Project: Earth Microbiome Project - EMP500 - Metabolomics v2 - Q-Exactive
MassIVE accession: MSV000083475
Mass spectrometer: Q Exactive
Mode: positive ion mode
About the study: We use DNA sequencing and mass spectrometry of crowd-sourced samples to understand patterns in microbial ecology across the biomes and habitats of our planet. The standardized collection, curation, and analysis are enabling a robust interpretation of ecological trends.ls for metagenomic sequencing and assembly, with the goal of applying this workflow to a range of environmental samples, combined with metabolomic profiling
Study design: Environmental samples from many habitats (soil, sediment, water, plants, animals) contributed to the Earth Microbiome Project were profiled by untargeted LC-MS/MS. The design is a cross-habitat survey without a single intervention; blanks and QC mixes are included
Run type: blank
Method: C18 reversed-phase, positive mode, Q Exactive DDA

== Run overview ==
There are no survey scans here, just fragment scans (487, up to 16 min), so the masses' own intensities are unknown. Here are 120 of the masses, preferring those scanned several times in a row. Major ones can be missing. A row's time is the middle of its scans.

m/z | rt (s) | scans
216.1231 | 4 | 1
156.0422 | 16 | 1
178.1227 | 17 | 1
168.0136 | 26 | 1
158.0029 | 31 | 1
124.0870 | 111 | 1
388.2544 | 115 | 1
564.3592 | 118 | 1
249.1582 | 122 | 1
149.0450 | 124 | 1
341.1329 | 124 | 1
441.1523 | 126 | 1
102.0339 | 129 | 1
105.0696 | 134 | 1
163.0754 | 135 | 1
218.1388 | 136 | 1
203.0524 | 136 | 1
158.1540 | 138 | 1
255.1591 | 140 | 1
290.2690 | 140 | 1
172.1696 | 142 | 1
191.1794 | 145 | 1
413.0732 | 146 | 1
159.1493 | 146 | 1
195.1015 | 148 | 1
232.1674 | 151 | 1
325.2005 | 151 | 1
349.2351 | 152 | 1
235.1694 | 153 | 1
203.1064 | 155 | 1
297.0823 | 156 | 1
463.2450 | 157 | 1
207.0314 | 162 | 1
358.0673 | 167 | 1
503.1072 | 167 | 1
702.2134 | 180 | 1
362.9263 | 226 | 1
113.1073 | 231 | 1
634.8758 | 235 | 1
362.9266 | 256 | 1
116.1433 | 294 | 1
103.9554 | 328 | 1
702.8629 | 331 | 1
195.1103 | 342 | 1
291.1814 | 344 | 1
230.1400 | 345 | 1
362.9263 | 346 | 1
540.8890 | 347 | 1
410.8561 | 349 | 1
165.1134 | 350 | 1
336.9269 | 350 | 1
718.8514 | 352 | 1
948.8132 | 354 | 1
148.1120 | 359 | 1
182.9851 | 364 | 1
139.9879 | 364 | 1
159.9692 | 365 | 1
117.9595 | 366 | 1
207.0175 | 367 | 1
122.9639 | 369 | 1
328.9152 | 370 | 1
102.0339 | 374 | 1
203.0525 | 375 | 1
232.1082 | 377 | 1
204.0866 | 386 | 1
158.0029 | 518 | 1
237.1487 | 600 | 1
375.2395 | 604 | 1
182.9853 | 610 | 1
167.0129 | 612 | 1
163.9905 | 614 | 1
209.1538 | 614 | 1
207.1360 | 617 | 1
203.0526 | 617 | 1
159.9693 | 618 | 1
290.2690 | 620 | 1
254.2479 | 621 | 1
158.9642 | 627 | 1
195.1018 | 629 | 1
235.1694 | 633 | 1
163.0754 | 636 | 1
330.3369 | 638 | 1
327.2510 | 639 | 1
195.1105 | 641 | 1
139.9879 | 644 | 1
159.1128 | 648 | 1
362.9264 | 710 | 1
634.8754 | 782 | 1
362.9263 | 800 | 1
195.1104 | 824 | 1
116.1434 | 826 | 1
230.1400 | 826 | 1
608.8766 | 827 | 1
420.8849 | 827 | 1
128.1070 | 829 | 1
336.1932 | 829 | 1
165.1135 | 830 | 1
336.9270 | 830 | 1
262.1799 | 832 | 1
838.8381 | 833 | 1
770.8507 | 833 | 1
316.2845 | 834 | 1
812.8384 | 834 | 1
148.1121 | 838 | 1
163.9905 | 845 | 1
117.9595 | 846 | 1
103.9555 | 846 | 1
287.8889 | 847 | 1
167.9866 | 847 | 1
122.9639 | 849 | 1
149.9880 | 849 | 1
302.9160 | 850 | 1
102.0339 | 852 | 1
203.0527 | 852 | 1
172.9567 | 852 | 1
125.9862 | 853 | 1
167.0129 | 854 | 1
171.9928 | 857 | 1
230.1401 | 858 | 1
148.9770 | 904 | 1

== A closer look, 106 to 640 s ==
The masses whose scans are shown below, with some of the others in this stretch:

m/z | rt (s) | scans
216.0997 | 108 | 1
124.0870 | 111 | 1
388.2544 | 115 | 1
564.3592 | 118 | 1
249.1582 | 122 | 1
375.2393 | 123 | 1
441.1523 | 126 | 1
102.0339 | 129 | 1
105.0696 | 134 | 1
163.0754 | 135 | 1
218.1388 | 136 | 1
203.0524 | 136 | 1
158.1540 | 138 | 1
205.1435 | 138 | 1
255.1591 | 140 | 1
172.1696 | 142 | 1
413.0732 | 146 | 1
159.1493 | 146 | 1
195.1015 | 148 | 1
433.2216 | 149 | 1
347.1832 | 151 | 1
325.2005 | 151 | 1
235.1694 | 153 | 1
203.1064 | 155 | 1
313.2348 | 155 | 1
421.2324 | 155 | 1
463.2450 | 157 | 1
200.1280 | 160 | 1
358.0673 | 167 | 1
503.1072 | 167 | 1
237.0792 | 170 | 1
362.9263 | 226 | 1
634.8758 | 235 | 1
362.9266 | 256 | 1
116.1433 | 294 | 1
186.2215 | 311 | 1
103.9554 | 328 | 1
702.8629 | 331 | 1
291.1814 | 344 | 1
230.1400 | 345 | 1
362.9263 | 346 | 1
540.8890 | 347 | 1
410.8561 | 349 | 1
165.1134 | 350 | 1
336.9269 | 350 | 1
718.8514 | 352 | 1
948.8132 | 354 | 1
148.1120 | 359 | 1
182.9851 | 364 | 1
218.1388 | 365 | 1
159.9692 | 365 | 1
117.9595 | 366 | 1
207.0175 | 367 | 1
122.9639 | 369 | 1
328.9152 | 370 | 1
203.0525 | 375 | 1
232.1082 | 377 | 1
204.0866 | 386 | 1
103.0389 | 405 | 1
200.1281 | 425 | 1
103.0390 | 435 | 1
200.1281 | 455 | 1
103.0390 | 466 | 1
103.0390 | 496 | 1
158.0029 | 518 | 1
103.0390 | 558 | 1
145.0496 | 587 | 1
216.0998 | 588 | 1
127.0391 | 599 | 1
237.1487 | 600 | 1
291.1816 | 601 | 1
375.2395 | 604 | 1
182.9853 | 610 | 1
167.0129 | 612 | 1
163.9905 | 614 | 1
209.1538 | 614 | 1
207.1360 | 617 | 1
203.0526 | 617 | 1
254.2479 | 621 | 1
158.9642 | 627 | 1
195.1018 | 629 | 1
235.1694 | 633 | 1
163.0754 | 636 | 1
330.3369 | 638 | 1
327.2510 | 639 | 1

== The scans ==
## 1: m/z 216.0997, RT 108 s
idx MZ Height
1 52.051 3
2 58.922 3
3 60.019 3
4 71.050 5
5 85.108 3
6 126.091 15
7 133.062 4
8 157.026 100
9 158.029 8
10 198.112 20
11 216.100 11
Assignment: Ion formula C11H15NNaO2+; adduct and structure open. Another ion of the same compound would help confirm this. Confidence 0.95.
Annotated peaks: m/z 216.100 precursor; m/z 157.026 C8H6NaO2+ loss of C3H9N; m/z 133.062 C7H10NaO+ loss of C4H5NO; m/z 126.091 C7H12NO+ loss of C4H3NaO; m/z 71.050 C4H7O+

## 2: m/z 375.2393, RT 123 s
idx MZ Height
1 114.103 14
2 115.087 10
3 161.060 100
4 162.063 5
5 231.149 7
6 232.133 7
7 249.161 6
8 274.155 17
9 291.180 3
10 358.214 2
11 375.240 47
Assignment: Ion C20H31N4O3+, likely [M+H]+ of C20H30N4O3; structure open. Confidence 0.92. Likely class: Cinnamic acids and derivatives.
Annotated peaks: m/z 375.240 precursor; m/z 274.155 C15H20N3O2+; m/z 232.133 C14H18NO2+; m/z 231.149 C14H19N2O+; m/z 161.060 C10H9O2+; m/z 115.087 C5H11N2O+; m/z 114.103 C5H12N3+
Structure candidates for C20H30N4O3 [M+H]+, most likely first: COc1ccc(C=CC(=O)NCCCCNC(=N)NCC2OC2(C)C)cc1 (in silico), p=0.12; COc1ccc(C=CC(=O)NCCCCNC(=N)NCC=C(C)CO)cc1 (in silico), p=0.03; none of these, p=0.85

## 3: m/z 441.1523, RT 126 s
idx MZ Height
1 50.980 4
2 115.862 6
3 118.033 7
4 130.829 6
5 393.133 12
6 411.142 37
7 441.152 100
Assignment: Tentative composition C22H26NaO8+. Confidence 0.80.
Annotated peaks: m/z 441.152 precursor; m/z 411.142 C21H24NaO7+ loss of CH2O

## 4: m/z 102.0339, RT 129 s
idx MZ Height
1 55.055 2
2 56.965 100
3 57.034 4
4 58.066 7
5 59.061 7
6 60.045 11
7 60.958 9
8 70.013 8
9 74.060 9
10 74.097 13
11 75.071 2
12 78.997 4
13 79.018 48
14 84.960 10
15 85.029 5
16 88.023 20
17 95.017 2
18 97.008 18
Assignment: Unknown.

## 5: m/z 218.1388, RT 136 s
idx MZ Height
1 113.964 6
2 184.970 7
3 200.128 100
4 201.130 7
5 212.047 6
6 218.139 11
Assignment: Ion formula C10H20NO4+; adduct and structure open. Confidence 1.00.
Annotated peaks: m/z 218.139 precursor; m/z 200.128 C10H18NO3+ loss of H2O

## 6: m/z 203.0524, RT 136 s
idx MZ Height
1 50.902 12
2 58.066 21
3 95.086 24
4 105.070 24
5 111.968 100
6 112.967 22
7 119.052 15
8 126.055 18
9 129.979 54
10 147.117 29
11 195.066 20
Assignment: Small ions: 126.055 C6H8NO2+, 105.070 C8H9+.

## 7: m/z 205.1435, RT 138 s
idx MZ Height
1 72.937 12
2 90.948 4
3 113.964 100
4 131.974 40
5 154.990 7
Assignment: Reads as inorganic or metal-containing ion. Confidence 0.80.

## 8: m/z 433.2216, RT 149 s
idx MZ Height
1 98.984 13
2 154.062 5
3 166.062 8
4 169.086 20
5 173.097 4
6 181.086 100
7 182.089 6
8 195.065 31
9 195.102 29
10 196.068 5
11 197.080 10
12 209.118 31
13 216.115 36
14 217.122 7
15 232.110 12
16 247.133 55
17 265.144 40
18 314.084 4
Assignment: [M+H]+ of 3,4-dimethyl-2,5-bis(3,4,5-trimethoxyphenyl)oxolane (C24H32O7); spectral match. COc1cc(C2OC(c3cc(OC)c(OC)c(OC)c3)C(C)C2C)cc(OC)c1OC.
Annotated peaks: m/z 265.144 C15H21O4+ (piece *C1OC(c2cc(OC)c(OC)c(OC)c2)C(C)C1C); m/z 247.133 C15H19O3+; m/z 232.110 C14H16O3+•; m/z 217.122 C14H17O2+; m/z 216.115 C14H16O2+•; m/z 209.118 C12H17O3+; m/z 197.080 C10H13O4+; m/z 195.102 C11H15O3+; m/z 195.065 C10H11O4+; m/z 181.086 C10H13O3+; m/z 173.097 C12H13O+; m/z 169.086 C9H13O3+ (piece *c1cc(OC)c(OC)c(OC)c1)

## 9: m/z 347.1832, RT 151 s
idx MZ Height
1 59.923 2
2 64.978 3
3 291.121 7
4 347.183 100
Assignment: Tentative composition C18H28NaO5+. Confidence 0.57.
Annotated peaks: m/z 347.183 precursor; m/z 291.121 C14H20NaO5+ loss of C4H8

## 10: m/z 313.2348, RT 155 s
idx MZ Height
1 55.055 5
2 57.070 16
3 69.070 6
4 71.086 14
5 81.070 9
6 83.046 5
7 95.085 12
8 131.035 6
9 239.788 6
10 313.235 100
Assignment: Ion C16H34NaO4+, likely [M+Na]+ of C16H34O4; structure open. Confidence 0.92. Likely class: Organooxygen compounds. Another ion of the same compound would help confirm this.
Annotated peaks: m/z 313.235 precursor; m/z 95.085 C7H11+; m/z 83.046 C3H8NaO+; m/z 81.070 C6H9+; m/z 71.086 C5H11+; m/z 69.070 C5H9+; m/z 57.070 C4H9+; m/z 55.055 C4H7+

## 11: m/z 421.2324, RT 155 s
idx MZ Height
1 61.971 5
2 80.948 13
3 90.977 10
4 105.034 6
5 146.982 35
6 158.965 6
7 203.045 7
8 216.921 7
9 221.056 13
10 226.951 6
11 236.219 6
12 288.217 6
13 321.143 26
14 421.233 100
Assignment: Tri(butoxyethyl)phosphate, CCCCOCCOP(=O)(OCCOCCCC)OCCOCCCC; C18H39O7P, [M+Na]+. No standard was run. Another ion of the same compound would help confirm this. Confidence 0.90.
Annotated peaks: m/z 421.233 precursor; m/z 321.143 C12H27NaO6P+; m/z 221.056 C6H15NaO5P+; m/z 203.045 C6H13NaO4P+; m/z 146.982 C2H5NaO4P+; m/z 105.034 C7H5O+

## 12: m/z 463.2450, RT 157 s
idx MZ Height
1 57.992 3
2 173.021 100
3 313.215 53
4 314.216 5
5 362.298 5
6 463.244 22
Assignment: Tentative composition C27H36NaO5+. Confidence 0.62.
Annotated peaks: m/z 463.244 precursor; m/z 313.215 C19H30NaO2+; m/z 173.021 C8H6NaO3+

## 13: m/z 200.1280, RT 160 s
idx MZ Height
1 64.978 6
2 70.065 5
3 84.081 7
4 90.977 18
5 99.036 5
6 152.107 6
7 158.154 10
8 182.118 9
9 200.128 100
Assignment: Ion C10H18NO3+, likely [M+H]+ of C10H17NO3; structure open.

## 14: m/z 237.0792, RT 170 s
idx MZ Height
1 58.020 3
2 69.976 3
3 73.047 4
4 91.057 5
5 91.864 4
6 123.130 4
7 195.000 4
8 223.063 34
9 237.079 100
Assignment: Reads as siloxane background ion. Confidence 0.95.

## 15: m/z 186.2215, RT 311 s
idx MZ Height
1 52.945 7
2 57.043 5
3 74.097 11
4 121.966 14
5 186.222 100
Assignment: Ion formula C12H28N+; adduct and structure open.

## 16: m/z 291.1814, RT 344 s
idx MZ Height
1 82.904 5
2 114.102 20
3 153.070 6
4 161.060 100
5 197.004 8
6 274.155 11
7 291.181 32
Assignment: Ion C15H23N4O2+, likely [M+H]+ of C15H22N4O2; structure open. Confidence 0.97.
Annotated peaks: m/z 291.181 precursor; m/z 274.155 C15H20N3O2+ loss of NH3; m/z 161.060 C10H9O2+; m/z 153.070 C12H9+; m/z 114.102 C5H12N3+
Structure candidates for C15H22N4O2 [M+H]+, most likely first: COc1ccc(C=CC(=O)NCCCCNC(=N)N)cc1 (in silico), p=0.16; Cc1cc(C=CC(=O)NCCCCNC(=N)N)ccc1O (in silico), p=0.03; COc1cccc(C=CC(=O)NCCCCNC(=N)N)c1 (in silico), p=0.03; none of these, p=0.78

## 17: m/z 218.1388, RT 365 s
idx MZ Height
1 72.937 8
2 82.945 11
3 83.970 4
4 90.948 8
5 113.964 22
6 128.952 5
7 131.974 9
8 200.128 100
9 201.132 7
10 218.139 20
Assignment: Ion formula C10H20NO4+; adduct and structure open. Confidence 0.96.
Annotated peaks: m/z 218.139 precursor; m/z 200.128 C10H18NO3+ loss of H2O

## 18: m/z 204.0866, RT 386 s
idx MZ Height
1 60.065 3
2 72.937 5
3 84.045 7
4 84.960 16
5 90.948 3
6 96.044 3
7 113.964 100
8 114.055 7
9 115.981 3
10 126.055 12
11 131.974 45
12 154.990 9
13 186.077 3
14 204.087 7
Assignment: Tentative composition C8H14NO5+. This spectrum alone may not be enough to confirm it. Some main peaks are unassigned, so the spectrum may be mixed.

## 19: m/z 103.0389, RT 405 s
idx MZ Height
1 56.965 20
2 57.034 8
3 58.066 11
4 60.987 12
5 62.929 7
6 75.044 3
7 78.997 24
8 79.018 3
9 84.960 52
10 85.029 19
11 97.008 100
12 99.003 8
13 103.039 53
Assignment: Ion C4H7O3+, likely [M+H]+ of C4H6O3; structure open. Some main peaks are unassigned, so the spectrum may be mixed.

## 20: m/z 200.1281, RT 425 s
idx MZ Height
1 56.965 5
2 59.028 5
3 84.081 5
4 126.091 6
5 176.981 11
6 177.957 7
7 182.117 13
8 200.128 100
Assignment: Ion formula C10H18NO3+; adduct and structure open.

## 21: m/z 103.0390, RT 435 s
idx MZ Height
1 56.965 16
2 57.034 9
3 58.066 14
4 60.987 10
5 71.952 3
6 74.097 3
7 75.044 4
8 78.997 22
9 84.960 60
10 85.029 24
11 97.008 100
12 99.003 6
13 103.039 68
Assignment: Ion C4H7O3+, likely [M+H]+ of C4H6O3; structure open. Some main peaks are unassigned, so the spectrum may be mixed.

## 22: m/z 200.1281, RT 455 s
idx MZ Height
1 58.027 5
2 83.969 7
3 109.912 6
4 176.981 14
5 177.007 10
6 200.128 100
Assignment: Tentative composition C10H18NO3+.

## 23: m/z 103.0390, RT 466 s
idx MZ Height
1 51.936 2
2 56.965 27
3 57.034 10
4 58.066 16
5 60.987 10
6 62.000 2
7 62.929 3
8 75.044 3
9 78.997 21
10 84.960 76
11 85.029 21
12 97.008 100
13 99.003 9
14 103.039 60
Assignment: Ion C4H7O3+, likely [M+H]+ of C4H6O3; structure open. Some main peaks are unassigned, so the spectrum may be mixed.

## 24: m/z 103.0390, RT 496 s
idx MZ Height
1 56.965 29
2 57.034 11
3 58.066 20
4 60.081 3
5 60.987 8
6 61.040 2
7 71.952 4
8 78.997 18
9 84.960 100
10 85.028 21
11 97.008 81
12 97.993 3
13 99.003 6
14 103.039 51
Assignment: Ion C4H7O3+, likely [M+H]+ of C4H6O3; structure open. Some main peaks are unassigned, so the spectrum may be mixed.

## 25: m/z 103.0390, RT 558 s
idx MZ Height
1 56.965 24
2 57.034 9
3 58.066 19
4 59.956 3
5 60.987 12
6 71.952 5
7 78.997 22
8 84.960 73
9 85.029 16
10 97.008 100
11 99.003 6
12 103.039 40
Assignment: Ion C4H7O3+, likely [M+H]+ of C4H6O3; structure open. Some main peaks are unassigned, so the spectrum may be mixed.

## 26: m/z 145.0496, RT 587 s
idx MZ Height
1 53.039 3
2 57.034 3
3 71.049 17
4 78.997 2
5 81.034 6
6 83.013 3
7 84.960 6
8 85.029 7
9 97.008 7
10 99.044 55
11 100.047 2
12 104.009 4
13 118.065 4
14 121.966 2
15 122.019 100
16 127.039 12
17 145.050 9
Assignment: Ion formula C6H9O4+; adduct and structure open. Some main peaks are unassigned, so the spectrum may be mixed.

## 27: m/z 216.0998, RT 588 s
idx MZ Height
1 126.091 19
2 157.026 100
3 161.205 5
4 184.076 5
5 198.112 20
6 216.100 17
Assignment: Tentative composition C11H15NNaO2+. Another ion of the same compound would help confirm this. Confidence 0.84.
Annotated peaks: m/z 216.100 precursor; m/z 157.026 C8H6NaO2+ loss of C3H9N; m/z 126.091 C7H12NO+ loss of C4H3NaO

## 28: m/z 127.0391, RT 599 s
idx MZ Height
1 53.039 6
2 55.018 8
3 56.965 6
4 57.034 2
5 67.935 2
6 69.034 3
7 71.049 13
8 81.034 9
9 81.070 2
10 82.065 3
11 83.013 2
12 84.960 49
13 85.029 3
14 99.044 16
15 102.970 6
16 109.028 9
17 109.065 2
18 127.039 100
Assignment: Ion formula C6H7O3+; adduct and structure open. Confidence 1.00.
Annotated peaks: m/z 127.039 precursor; m/z 109.028 C6H5O2+ loss of H2O; m/z 99.044 C5H7O2+ loss of CO; m/z 85.029 C4H5O2+ loss of C2H2O; m/z 83.013 C4H3O2+ loss of C2H4O; m/z 81.034 C5H5O+ loss of CH2O2; m/z 71.049 C4H7O+ loss of C2O2; m/z 69.034 C4H5O+ loss of C2H2O2; m/z 57.034 C3H5O+ loss of C3H2O2; m/z 55.018 C3H3O+ loss of C3H4O2; m/z 53.039 C4H5+ loss of C2H2O3

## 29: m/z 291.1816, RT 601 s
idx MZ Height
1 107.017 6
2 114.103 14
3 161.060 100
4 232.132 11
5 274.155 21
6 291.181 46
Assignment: Ion C15H23N4O2+, likely [M+H]+ of C15H22N4O2; structure open. Confidence 0.98.
Annotated peaks: m/z 291.181 precursor; m/z 274.155 C15H20N3O2+ loss of NH3; m/z 232.132 C12H16N4O+•; m/z 161.060 C10H9O2+; m/z 114.103 C5H12N3+
Structure candidates for C15H22N4O2 [M+H]+, most likely first: COc1ccc(C=CC(=O)NCCCCNC(=N)N)cc1 (in silico), p=0.16; Cc1cc(C=CC(=O)NCCCCNC(=N)N)ccc1O (in silico), p=0.03; COc1cccc(C=CC(=O)NCCCCNC(=N)N)c1 (in silico), p=0.03; none of these, p=0.78

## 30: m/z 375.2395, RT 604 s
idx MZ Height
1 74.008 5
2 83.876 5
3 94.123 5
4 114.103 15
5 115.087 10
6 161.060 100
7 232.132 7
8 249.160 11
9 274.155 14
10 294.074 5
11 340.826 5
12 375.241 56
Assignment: Ion C20H31N4O3+, likely [M+H]+ of C20H30N4O3; structure open. Confidence 0.91.
Annotated peaks: m/z 375.241 precursor; m/z 274.155 C15H20N3O2+; m/z 249.160 C14H21N2O2+; m/z 232.132 C14H18NO2+; m/z 161.060 C10H9O2+; m/z 115.087 C5H11N2O+; m/z 114.103 C5H12N3+
Structure candidates for C20H30N4O3 [M+H]+, most likely first: COc1ccc(C=CC(=O)NCCCCNC(=N)NCC2OC2(C)C)cc1 (in silico), p=0.12; COc1ccc(C=CC(=O)NCCCCNC(=N)NCC=C(C)CO)cc1 (in silico), p=0.03; none of these, p=0.85

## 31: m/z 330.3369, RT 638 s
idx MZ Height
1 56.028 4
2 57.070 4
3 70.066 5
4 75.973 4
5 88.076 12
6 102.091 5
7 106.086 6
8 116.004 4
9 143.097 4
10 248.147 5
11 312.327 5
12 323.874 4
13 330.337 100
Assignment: Ion formula C20H44NO2+; adduct and structure open. Confidence 1.00.
Annotated peaks: m/z 330.337 precursor; m/z 312.327 C20H42NO+ loss of H2O; m/z 57.070 C4H9+

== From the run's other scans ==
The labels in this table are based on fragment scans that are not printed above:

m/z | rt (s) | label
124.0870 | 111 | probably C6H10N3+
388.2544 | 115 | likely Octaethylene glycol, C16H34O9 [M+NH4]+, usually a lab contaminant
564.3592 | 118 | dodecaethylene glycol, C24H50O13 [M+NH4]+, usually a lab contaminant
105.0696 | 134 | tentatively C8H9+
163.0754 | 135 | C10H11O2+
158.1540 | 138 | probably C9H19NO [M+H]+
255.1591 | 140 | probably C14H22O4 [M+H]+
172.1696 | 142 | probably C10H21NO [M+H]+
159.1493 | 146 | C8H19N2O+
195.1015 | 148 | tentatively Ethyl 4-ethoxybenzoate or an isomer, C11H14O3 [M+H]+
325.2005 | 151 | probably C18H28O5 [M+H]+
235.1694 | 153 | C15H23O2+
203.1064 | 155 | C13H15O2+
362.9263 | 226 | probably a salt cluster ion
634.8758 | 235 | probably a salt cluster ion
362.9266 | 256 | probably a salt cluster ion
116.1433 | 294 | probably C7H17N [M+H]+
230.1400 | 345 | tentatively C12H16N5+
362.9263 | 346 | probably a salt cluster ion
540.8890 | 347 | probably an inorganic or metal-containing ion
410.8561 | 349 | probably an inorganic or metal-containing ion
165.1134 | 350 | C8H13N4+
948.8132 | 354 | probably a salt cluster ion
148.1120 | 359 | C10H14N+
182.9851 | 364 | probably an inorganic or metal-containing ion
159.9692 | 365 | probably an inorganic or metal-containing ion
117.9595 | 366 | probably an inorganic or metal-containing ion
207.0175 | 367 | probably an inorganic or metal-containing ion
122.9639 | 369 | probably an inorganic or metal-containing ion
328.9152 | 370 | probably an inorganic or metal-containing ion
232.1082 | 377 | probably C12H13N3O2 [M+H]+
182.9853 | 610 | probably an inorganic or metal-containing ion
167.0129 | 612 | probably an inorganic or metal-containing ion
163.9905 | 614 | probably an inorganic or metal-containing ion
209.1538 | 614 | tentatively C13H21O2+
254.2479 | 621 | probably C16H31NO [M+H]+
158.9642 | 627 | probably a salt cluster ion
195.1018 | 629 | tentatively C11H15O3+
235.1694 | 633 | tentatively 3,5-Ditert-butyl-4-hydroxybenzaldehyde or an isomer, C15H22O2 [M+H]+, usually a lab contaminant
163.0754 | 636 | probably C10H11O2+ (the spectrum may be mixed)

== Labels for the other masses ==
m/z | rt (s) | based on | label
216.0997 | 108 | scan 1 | probably C11H15NNaO2+
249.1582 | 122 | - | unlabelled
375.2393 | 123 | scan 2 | probably C20H30N4O3 [M+H]+
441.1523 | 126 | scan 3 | tentatively C22H26NaO8+
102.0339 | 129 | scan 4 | unlabelled
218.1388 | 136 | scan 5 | C10H20NO4+
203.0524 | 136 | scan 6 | unlabelled
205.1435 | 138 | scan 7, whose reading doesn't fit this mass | unlabelled
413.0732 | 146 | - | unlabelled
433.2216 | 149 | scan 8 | putatively 3,4-dimethyl-2,5-bis(3,4,5-trimethoxyphenyl)oxolane, C24H32O7 [M+H]+
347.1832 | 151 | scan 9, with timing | probably [M+Na]+ of the molecule that gives 325.2005 (C18H28O5)
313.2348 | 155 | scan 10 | probably C16H34O4 [M+Na]+
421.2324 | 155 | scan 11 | likely Tri(butoxyethyl)phosphate, C18H39O7P [M+Na]+, usually a lab contaminant
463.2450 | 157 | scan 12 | tentatively C27H36NaO5+
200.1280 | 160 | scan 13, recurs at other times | probably C10H17NO3 [M+H]+ (perhaps background, or a peak's tail)
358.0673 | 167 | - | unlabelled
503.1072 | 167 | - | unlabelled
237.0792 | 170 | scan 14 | probably a siloxane background ion
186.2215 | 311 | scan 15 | probably C12H28N+
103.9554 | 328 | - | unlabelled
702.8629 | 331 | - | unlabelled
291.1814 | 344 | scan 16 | probably C15H22N4O2 [M+H]+
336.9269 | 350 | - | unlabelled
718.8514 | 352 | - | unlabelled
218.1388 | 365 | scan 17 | C10H20NO4+
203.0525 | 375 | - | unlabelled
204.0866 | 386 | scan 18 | tentatively C8H14NO5+ (the spectrum may be mixed)
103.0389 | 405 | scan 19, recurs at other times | probably C4H6O3 [M+H]+ (the spectrum may be mixed) (perhaps background, or a peak's tail)
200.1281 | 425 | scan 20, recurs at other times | probably C10H18NO3+ (perhaps background, or a peak's tail)
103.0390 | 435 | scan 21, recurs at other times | probably C4H6O3 [M+H]+ (the spectrum may be mixed) (perhaps background, or a peak's tail)
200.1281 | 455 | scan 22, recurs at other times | tentatively C10H18NO3+ (perhaps background, or a peak's tail)
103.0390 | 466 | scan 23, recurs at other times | probably C4H6O3 [M+H]+ (the spectrum may be mixed) (perhaps background, or a peak's tail)
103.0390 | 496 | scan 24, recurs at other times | probably C4H6O3 [M+H]+ (the spectrum may be mixed) (perhaps background, or a peak's tail)
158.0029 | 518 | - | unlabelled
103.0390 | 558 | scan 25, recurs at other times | probably C4H6O3 [M+H]+ (the spectrum may be mixed) (perhaps background, or a peak's tail)
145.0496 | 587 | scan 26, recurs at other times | probably C6H9O4+ (the spectrum may be mixed) (perhaps background, or a peak's tail)
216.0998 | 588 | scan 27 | tentatively C11H15NNaO2+
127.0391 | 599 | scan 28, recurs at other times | C6H7O3+ (perhaps background, or a peak's tail)
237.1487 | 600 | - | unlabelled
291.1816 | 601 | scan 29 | probably C15H22N4O2 [M+H]+
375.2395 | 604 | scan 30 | probably C20H30N4O3 [M+H]+
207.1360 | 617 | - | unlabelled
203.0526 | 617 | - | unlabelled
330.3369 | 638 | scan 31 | C20H44NO2+
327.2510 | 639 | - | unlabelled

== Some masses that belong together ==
- At 151 s, 2 masses probably come from one molecule, C18H28O5: 325.2005 [M+H]+ and 347.1832 [M+Na]+.